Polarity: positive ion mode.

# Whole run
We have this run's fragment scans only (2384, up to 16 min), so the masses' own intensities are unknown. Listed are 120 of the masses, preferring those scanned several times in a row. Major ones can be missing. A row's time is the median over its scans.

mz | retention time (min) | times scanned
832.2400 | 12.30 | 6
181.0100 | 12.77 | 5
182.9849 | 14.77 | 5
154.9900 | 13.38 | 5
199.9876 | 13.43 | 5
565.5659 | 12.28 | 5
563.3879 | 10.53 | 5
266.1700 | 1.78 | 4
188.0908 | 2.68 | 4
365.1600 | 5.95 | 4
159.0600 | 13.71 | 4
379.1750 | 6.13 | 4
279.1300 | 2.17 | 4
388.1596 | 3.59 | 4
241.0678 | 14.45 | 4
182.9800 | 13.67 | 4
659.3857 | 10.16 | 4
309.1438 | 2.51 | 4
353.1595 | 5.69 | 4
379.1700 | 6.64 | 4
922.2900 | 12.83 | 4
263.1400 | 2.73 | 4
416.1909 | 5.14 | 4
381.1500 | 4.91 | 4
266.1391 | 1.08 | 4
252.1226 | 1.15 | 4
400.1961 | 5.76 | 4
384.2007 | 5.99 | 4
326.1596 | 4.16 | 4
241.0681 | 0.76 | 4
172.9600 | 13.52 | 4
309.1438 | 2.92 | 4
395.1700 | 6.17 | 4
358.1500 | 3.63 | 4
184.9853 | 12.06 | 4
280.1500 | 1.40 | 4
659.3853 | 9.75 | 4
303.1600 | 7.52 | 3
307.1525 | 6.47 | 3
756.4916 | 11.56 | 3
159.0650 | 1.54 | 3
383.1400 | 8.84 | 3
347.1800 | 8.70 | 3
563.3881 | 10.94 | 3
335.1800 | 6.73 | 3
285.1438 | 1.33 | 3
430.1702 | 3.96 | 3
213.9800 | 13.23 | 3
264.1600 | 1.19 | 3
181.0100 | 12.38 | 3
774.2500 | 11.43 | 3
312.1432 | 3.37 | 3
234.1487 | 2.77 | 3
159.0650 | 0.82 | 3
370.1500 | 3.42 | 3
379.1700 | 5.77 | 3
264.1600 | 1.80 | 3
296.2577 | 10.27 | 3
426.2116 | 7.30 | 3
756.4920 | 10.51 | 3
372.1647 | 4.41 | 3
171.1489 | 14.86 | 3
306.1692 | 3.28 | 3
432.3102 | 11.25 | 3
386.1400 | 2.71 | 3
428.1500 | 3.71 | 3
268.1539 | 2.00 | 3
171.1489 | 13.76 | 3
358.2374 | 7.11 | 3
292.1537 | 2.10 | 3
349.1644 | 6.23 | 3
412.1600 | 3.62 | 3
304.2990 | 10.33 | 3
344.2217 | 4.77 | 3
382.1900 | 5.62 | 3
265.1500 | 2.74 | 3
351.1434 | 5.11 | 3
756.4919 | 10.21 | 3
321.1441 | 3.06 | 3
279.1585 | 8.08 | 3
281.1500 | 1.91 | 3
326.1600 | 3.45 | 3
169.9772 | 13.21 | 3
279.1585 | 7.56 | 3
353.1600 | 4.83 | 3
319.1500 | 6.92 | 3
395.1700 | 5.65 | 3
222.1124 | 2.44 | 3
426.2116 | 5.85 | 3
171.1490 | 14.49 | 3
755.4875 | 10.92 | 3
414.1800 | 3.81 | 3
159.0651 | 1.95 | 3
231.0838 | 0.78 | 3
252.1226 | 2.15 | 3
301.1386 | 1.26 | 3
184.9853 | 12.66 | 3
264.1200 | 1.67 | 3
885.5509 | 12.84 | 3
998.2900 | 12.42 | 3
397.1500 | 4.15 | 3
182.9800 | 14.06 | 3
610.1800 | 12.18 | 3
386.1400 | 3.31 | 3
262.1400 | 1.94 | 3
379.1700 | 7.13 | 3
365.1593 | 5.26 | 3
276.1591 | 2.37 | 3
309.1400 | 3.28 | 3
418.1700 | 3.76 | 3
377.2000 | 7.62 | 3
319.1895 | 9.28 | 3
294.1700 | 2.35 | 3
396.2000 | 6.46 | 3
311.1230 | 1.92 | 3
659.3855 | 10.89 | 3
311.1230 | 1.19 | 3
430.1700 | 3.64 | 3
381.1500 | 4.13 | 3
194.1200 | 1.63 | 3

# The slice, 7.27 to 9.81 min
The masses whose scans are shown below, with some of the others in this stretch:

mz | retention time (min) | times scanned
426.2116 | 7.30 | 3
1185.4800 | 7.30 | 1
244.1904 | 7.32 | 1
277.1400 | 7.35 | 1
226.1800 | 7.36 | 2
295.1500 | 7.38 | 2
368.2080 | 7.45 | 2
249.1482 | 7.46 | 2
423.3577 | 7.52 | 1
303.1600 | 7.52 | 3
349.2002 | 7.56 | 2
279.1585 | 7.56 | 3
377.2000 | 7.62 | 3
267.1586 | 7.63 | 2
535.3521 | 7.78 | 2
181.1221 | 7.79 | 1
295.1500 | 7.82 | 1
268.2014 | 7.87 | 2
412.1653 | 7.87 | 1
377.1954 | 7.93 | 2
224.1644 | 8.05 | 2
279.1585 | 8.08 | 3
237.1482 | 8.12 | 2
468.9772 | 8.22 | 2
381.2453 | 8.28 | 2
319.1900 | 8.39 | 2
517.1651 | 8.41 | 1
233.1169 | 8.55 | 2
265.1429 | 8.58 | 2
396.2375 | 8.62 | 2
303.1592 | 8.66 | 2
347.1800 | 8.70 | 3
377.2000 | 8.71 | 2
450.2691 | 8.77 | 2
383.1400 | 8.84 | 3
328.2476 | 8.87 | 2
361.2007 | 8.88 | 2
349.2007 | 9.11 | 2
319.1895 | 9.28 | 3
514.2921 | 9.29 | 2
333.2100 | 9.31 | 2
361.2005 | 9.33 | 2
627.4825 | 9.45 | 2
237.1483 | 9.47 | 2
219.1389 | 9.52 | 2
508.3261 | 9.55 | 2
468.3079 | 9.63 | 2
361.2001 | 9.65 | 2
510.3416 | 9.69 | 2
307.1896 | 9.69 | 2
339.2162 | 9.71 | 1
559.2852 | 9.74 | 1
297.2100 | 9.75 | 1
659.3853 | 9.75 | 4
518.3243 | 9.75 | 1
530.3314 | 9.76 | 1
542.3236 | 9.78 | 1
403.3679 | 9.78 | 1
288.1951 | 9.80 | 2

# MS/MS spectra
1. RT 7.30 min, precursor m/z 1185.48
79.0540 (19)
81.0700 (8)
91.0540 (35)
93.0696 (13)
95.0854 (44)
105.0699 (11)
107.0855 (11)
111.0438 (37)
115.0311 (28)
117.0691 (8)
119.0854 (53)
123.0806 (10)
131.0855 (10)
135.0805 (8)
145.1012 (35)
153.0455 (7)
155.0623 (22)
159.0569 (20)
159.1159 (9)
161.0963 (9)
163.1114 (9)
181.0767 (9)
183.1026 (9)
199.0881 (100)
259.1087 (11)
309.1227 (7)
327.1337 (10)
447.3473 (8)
Low-mass fragments fit 163.1114 C11H15O+, 135.0805 C9H11O+, 131.0855 C10H11+, 123.0806 C8H11O+, 119.0854 C9H11+, 117.0691 C9H9+, 111.0438 C6H7O2+, 107.0855 C8H11+, 105.0699 C8H9+, 95.0854 C7H11+, 93.0696 C7H9+, 91.0540 C7H7+, 81.0700 C6H9+, 79.0540 C6H7+. Often a marker: 91.0540 (benzyl or tropylium); isomers are possible.

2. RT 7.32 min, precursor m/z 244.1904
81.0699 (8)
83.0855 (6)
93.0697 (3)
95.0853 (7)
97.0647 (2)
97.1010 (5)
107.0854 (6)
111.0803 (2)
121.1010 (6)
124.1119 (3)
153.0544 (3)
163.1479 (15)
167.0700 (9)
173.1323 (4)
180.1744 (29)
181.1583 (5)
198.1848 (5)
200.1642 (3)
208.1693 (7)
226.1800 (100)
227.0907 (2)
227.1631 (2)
Putatively N-Undecanoylglycine (C13H25NO3, [M+H]+): CCCCCCCCCCC(=O)NCC(=O)O The spectrum does not place double bonds or branches.
Fragment ions: 226.1800 C13H24NO2+ | 198.1848 C12H24NO+ | 181.1583 C12H21O+ | 180.1744 C12H22N+ | 173.1323 C13H17+ | 163.1479 C12H19+ | 121.1010 C9H13+ | 111.0803 C7H11O+ | 107.0854 C8H11+ | 97.1010 C7H13+ | 95.0853 C7H11+ | 83.0855 C6H11+ | 81.0699 C6H9+

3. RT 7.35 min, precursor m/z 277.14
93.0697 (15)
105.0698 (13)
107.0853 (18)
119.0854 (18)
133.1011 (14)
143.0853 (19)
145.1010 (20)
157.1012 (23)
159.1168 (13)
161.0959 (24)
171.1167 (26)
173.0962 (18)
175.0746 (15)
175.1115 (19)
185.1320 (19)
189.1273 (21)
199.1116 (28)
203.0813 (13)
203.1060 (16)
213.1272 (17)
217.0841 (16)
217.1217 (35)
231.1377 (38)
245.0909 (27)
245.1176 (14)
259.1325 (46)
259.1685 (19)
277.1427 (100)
Low-mass fragments fit 119.0854 C9H11+, 107.0853 C8H11+, 105.0698 C8H9+, 93.0697 C7H9+.

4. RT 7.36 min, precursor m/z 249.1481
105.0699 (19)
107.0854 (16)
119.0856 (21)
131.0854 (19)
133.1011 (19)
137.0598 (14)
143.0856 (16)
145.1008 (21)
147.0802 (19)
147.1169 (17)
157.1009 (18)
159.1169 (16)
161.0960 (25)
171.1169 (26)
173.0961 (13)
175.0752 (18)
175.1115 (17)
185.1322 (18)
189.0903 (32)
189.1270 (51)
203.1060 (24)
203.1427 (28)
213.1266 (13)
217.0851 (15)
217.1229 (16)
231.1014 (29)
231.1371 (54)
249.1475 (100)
Level 3: C15H20O3 | [M+H]+ | parthenolide or isomer | C=C1C(=O)OC2C1CCC(C)=CCCC1(C)OC21 Could also be Damsin (C=C1C(=O)OC2C1CCC(C)C1CCC(=O)C12C). (Lipids and lipid-like molecules > Prenol lipids).
Fragment ions: 249.1475 C15H21O3+ precursor | 231.1371 C15H19O2+ | 213.1266 C15H17O+ | 203.1427 C14H19O+ | 203.1060 C13H15O2+ | 189.1270 C13H17O+ | 189.0903 C12H13O2+ | 185.1322 C14H17+ | 175.1115 C12H15O+ | 175.0752 C11H11O2+ | 173.0961 C12H13O+ | 171.1169 C13H15+ | 161.0960 C11H13O+ | 159.1169 C12H15+ | 157.1009 C12H13+ | 147.1169 C11H15+ | 147.0802 C10H11O+ | 143.0856 C11H11+ | 137.0598 C8H9O2+ | 131.0854 C10H11+ | 119.0856 C9H11+ | 107.0854 C8H11+ | 105.0699 C8H9+

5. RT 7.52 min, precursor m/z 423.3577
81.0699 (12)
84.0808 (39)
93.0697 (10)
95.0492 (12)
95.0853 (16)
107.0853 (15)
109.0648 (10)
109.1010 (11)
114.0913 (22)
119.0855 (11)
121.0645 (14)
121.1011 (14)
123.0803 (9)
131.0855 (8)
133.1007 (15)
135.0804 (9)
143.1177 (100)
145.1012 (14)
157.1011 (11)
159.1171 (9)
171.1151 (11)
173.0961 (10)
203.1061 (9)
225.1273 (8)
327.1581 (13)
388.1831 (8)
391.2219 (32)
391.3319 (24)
Low-mass fragments fit 159.1171 C12H15+, 157.1011 C12H13+, 143.1177 C7H15N2O+, 135.0804 C9H11O+, 131.0855 C10H11+, 123.0803 C8H11O+, 121.1011 C9H13+, 121.0645 C8H9O+, 119.0855 C9H11+, 114.0913 C6H12NO+, 109.1010 C8H13+, 109.0648 C7H9O+, 107.0853 C8H11+, 95.0853 C7H11+, 95.0492 C6H7O+, 93.0697 C7H9+, 84.0808 C5H10N+, 81.0699 C6H9+. Often a marker: 84.0808 (lysine or pipecolate immonium); isomers are possible.

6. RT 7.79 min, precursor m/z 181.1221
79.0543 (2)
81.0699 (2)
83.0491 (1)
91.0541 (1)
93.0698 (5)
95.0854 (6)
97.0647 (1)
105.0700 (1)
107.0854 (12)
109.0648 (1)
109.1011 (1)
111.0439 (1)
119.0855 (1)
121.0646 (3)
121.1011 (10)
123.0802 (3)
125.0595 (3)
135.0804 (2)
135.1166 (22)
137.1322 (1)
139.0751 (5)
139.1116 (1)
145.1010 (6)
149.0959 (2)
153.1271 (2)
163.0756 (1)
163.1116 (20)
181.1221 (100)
C11H16O2, seen as [M+H]+. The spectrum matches Dihydroactinidiolide, CC1(C)CCCC2(C)OC(=O)C=C12 (MSI level 2). Belongs to Organoheterocyclic compounds / Benzofurans.
Fragment ions: 181.1221 C11H17O2+ precursor | 163.1116 C11H15O+ | 153.1271 C10H17O+ | 139.0751 C8H11O2+ | 137.1322 C10H17+ | 135.1166 C10H15+ | 125.0595 C7H9O2+ | 123.0802 C8H11O+ | 121.1011 C9H13+ | 121.0646 C8H9O+ | 119.0855 C9H11+ | 111.0439 C6H7O2+ | 109.1011 C8H13+ | 107.0854 C8H11+ | 105.0700 C8H9+ | 97.0647 C6H9O+ | 95.0854 C7H11+ | 93.0698 C7H9+ | 91.0541 C7H7+ | 81.0699 C6H9+ | 79.0543 C6H7+

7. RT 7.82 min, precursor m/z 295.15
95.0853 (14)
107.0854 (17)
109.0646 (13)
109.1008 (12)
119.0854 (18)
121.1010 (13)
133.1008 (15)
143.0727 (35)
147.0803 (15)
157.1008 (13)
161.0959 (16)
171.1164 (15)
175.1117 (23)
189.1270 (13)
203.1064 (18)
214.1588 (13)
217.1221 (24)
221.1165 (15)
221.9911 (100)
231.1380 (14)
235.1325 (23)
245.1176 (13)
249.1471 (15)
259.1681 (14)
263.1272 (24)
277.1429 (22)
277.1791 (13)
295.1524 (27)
Low-mass fragments fit 171.1164 C13H15+, 157.1008 C12H13+, 121.1010 C9H13+, 119.0854 C9H11+, 109.1008 C8H13+, 109.0646 C7H9O+, 107.0854 C8H11+, 95.0853 C7H11+.

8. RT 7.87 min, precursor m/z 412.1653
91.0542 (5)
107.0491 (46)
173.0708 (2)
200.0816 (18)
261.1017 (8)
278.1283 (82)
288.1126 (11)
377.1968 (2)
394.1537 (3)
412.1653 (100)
[M+H]+, C25H21N3O3, C(=O)(Cc1ccc(O)cc1)Nc1ncc(-c2ccc(O)cc2)nc1Cc1ccccc1, Coelenteramide [level 2]. Compound class: Benzenoids > Benzene and substituted derivatives.
Fragment ions: 412.1653 C25H22N3O3+ precursor | 394.1537 C25H20N3O2+ | 288.1126 C18H14N3O+ | 278.1283 C17H16N3O+ (*Nc1ncc(-c2ccc(O)cc2)nc1Cc1ccccc1) | 261.1017 C17H13N2O+ (*c1ncc(-c2ccc(O)cc2)nc1Cc1ccccc1) | 200.0816 C11H10N3O+ | 107.0491 C7H7O+ hydroxybenzyl | 91.0542 C7H7+ benzyl/tropylium

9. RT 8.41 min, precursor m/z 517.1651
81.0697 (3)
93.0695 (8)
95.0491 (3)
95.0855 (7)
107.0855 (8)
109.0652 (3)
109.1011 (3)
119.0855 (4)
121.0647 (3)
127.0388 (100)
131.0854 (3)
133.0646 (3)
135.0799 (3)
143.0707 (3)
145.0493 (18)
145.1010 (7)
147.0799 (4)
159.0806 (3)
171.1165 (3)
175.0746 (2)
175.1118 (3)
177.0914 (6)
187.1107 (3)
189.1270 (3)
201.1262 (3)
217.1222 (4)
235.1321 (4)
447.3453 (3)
Low-mass fragments fit 145.0493 C6H9O4+, 127.0388 C6H7O3+, 107.0855 C8H11+, 95.0855 C7H11+, 93.0695 C7H9+.

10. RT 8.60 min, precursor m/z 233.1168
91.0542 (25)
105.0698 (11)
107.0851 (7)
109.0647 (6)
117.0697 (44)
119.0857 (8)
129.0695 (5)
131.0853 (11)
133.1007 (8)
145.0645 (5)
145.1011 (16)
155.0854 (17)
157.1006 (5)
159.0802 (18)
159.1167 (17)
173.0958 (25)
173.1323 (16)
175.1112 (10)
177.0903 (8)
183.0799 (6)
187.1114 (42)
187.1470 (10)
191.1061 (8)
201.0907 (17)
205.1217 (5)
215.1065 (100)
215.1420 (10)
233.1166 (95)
Tentative: Dihydrokavain (C14H16O3, [M+H]+), COC1=CC(=O)OC(CCc2ccccc2)C1, or a close isomer.
Fragment ions: 233.1166 C14H17O3+ precursor | 215.1065 C14H15O2+ | 201.0907 C13H13O2+ | 187.1114 C13H15O+ | 183.0799 C13H11O+ | 175.1112 C12H15O+ | 173.0958 C12H13O+ | 159.1167 C12H15+ | 159.0802 C11H11O+ | 157.1006 C12H13+ | 155.0854 C12H11+ | 145.0645 C10H9O+ | 131.0853 C10H11+ | 129.0695 C10H9+ | 119.0857 C9H11+ | 117.0697 C9H9+ | 109.0647 C7H9O+ | 107.0851 C8H11+ | 105.0698 C8H9+ | 91.0542 C7H7+

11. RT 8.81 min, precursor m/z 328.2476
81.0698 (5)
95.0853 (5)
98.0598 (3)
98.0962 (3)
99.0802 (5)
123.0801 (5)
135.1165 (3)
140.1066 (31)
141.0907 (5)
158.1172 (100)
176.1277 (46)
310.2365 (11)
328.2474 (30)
Level 3: C18H33NO4 | [M+H]+ | C1(=O)CC(O)C(CC(C)C)NC(=O)CCCCCCCC(C)O1 or isomer.
Fragment ions: 328.2474 C18H34NO4+ precursor | 310.2365 C18H32NO3+ | 176.1277 C8H18NO3+ | 158.1172 C8H16NO2+ | 140.1066 C8H14NO+ | 135.1165 C10H15+ | 123.0801 C8H11O+

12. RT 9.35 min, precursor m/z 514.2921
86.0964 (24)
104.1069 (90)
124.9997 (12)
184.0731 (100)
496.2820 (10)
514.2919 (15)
Level 3: LPC 18:5 | C26H44NO7P | [M+H]+.
Fragment ions: 514.2919 C26H45NO7P+ precursor | 496.2820 C26H43NO6P+ | 184.0731 C5H15NO4P+ | 124.9997 C2H6O4P+ | 104.1069 C5H14NO+ | 86.0964 C5H12N+

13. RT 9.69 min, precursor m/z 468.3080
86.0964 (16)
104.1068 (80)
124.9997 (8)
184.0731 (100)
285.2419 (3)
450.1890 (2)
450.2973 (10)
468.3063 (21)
[M+H]+ of LPC 14:0, C22H46NO7P (rule-based lipid annotation).
Fragment ions: 468.3063 C22H47NO7P+ precursor | 450.2973 C22H45NO6P+ | 184.0731 C5H15NO4P+ | 124.9997 C2H6O4P+ | 104.1068 C5H14NO+ | 86.0964 C5H12N+

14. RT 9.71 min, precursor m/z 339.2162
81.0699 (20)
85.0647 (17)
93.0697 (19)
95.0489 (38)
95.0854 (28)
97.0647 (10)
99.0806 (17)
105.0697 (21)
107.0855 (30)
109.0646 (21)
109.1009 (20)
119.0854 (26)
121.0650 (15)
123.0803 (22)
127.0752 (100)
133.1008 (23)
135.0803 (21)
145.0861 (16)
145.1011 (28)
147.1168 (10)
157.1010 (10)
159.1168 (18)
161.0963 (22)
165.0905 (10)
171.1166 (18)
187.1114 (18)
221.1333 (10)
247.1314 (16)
Low-mass fragments fit 159.1168 C12H15+, 147.1168 C11H15+, 135.0803 C9H11O+, 127.0752 C7H11O2+, 123.0803 C8H11O+, 121.0650 C8H9O+, 119.0854 C9H11+, 109.1009 C8H13+, 109.0646 C7H9O+, 107.0855 C8H11+, 105.0697 C8H9+, 99.0806 C6H11O+, 97.0647 C6H9O+, 95.0854 C7H11+, 95.0489 C6H7O+, 93.0697 C7H9+, 85.0647 C5H9O+, 81.0699 C6H9+.

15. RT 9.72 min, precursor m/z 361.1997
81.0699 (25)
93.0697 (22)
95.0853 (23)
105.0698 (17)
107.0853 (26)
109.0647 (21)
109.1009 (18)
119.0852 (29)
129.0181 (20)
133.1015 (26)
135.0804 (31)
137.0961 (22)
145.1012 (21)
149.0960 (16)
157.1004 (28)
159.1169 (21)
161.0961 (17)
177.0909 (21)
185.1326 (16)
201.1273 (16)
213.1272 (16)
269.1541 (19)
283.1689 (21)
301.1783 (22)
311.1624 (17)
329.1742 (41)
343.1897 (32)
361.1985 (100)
Low-mass fragments fit 159.1169 C12H15+, 157.1004 C12H13+, 149.0960 C10H13O+, 137.0961 C9H13O+, 135.0804 C9H11O+, 129.0181 C5H5O4+, 119.0852 C9H11+, 109.1009 C8H13+, 109.0647 C7H9O+, 107.0853 C8H11+, 105.0698 C8H9+, 95.0853 C7H11+, 93.0697 C7H9+, 81.0699 C6H9+.

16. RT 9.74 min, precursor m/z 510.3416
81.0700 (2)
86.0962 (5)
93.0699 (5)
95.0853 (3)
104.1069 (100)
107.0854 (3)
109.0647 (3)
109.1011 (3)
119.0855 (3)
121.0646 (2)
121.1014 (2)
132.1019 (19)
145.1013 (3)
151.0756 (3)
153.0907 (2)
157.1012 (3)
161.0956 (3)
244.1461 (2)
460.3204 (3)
Low-mass fragments fit 132.1019 C6H14NO2+, 104.1069 C5H14NO+, 86.0962 C5H12N+. Often a marker: 104.1069 (choline); isomers are possible.

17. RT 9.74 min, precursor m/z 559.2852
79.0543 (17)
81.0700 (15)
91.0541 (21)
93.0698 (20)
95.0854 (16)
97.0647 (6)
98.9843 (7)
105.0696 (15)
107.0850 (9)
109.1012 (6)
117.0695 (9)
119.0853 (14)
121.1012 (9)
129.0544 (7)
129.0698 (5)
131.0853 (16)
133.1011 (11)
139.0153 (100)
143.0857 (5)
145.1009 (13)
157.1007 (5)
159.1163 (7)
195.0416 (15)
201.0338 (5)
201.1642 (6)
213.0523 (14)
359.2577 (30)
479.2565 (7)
Low-mass fragments fit 159.1163 C12H15+, 157.1007 C12H13+, 143.0857 C11H11+, 131.0853 C10H11+, 129.0698 C10H9+, 129.0544 C6H9O3+, 121.1012 C9H13+, 119.0853 C9H11+, 117.0695 C9H9+, 109.1012 C8H13+, 107.0850 C8H11+, 105.0696 C8H9+, 97.0647 C6H9O+, 95.0854 C7H11+, 93.0698 C7H9+, 91.0541 C7H7+, 81.0700 C6H9+, 79.0543 C6H7+. Often a marker: 91.0541 (benzyl or tropylium); isomers are possible.

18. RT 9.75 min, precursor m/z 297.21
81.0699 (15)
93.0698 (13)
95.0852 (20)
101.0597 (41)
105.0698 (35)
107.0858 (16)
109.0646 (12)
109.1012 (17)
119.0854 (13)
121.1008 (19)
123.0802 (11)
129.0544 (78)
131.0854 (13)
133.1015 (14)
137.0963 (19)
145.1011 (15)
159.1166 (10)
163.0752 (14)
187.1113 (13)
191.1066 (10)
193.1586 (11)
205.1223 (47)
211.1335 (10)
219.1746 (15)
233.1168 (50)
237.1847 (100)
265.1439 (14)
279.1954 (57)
Low-mass fragments fit 121.1008 C9H13+, 119.0854 C9H11+, 109.1012 C8H13+, 107.0858 C8H11+, 105.0698 C8H9+, 95.0852 C7H11+, 93.0698 C7H9+, 81.0699 C6H9+.

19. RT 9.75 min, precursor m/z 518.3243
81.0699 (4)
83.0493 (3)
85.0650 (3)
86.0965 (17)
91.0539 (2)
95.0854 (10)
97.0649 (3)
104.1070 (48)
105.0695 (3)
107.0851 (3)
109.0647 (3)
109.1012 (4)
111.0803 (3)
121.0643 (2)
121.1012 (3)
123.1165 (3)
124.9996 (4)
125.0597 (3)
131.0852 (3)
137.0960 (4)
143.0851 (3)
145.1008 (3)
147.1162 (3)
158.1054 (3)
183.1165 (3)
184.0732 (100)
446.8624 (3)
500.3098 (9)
LPC 18:3, C26H48NO7P, [M+H]+; lysophosphatidylcholine by its class-specific fragments.
Fragment ions: 184.0732 C5H15NO4P+ | 124.9996 C2H6O4P+ | 109.1012 C8H13+ | 104.1070 C5H14NO+ | 95.0854 C7H11+ | 86.0965 C5H12N+

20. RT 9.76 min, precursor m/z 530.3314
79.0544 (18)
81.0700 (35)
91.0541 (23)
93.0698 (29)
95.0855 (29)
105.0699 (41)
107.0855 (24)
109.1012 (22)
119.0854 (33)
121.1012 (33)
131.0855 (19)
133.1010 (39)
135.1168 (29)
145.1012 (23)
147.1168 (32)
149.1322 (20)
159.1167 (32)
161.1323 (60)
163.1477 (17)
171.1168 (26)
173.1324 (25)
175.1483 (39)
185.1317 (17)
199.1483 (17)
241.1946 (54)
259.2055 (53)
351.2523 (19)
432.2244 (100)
Low-mass fragments fit 173.1324 C13H17+, 171.1168 C13H15+, 163.1477 C12H19+, 161.1323 C12H17+, 159.1167 C12H15+, 149.1322 C11H17+, 147.1168 C11H15+, 135.1168 C10H15+, 131.0855 C10H11+, 121.1012 C9H13+, 119.0854 C9H11+, 109.1012 C8H13+, 107.0855 C8H11+, 105.0699 C8H9+, 95.0855 C7H11+, 93.0698 C7H9+, 91.0541 C7H7+, 81.0700 C6H9+, 79.0544 C6H7+. Often a marker: 91.0541 (benzyl or tropylium); isomers are possible.

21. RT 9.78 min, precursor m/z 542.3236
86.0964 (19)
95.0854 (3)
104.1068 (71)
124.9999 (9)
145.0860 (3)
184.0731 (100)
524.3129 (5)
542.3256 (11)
Lipid: LPC 20:5 (C28H48NO7P, [M+H]+).
Fragment ions: 542.3256 C28H49NO7P+ precursor | 524.3129 C28H47NO6P+ | 184.0731 C5H15NO4P+ | 124.9999 C2H6O4P+ | 104.1068 C5H14NO+ | 86.0964 C5H12N+

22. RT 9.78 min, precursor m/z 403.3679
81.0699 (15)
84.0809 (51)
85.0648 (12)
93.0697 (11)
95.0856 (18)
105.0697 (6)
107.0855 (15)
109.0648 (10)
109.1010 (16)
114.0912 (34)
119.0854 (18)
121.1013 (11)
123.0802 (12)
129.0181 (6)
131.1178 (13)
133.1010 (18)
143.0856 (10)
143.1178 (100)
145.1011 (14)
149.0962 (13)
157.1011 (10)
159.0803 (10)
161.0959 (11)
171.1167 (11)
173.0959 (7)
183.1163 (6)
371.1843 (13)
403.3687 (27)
Low-mass fragments fit 171.1167 C13H15+, 157.1011 C12H13+, 149.0962 C10H13O+, 143.1178 C7H15N2O+, 143.0856 C11H11+, 131.1178 C6H15N2O+, 129.0181 C5H5O4+, 123.0802 C8H11O+, 121.1013 C9H13+, 119.0854 C9H11+, 114.0912 C6H12NO+, 109.1010 C8H13+, 109.0648 C7H9O+, 107.0855 C8H11+, 105.0697 C8H9+, 95.0856 C7H11+, 93.0697 C7H9+, 85.0648 C5H9O+, 84.0809 C5H10N+, 81.0699 C6H9+. Often a marker: 84.0809 (lysine or pipecolate immonium); isomers are possible.

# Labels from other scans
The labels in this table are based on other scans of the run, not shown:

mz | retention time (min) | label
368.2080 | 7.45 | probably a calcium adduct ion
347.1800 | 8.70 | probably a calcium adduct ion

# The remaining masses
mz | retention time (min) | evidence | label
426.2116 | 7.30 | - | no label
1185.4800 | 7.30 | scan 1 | no label
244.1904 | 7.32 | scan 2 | putatively N-Undecanoylglycine or an isomer, C13H25NO3 [M+H]+
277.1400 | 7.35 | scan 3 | no label
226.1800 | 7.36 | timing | probably [M+H-H2O]+ of the molecule that gives 244.1904 (putatively N-Undecanoylglycine or an isomer)
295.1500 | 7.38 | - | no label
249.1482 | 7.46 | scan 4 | tentatively parthenolide or an isomer, C15H20O3 [M+H]+
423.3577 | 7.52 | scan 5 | no label
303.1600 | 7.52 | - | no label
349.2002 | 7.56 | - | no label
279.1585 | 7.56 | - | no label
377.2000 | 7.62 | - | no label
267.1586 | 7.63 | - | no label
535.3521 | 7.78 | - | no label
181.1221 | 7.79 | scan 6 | putatively Dihydroactinidiolide, C11H16O2 [M+H]+
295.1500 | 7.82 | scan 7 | no label
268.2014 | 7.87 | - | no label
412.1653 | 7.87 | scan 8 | putatively Coelenteramide, C25H21N3O3 [M+H]+
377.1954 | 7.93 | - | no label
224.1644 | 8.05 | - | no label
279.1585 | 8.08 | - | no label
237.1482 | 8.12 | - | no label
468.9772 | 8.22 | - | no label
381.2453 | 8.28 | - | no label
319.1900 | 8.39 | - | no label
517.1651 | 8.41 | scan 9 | no label
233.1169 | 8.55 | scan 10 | tentatively Dihydrokavain or an isomer, C14H16O3 [M+H]+
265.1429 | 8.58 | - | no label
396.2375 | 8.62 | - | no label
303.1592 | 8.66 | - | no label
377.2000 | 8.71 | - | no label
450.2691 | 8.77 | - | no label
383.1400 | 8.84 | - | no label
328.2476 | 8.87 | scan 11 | tentatively CC(C)CC1NC(=O)CCCCCCCC(C)OC(=O)CC1O or an isomer, C18H33NO4 [M+H]+
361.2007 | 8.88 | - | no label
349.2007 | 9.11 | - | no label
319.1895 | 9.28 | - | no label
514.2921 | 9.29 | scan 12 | LPC 18:5, C26H44NO7P [M+H]+
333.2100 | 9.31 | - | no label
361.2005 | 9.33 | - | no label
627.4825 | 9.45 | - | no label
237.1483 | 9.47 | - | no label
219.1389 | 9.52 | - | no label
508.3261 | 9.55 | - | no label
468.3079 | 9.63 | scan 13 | LPC 14:0, C22H46NO7P [M+H]+
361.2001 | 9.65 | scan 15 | no label
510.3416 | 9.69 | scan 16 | no label
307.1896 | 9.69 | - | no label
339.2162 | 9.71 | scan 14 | no label
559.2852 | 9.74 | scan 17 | no label
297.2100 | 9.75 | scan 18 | no label
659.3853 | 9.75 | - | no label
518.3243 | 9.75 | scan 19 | LPC 18:3, C26H48NO7P [M+H]+
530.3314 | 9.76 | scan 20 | no label
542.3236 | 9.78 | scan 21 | LPC 20:5, C28H48NO7P [M+H]+
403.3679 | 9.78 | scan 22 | no label
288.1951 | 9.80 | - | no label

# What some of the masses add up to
- At 7.32 min, 2 masses probably come from one molecule, putatively N-Undecanoylglycine or an isomer (C13H25NO3): 244.1904 [M+H]+ and 226.1800 [M+H-H2O]+.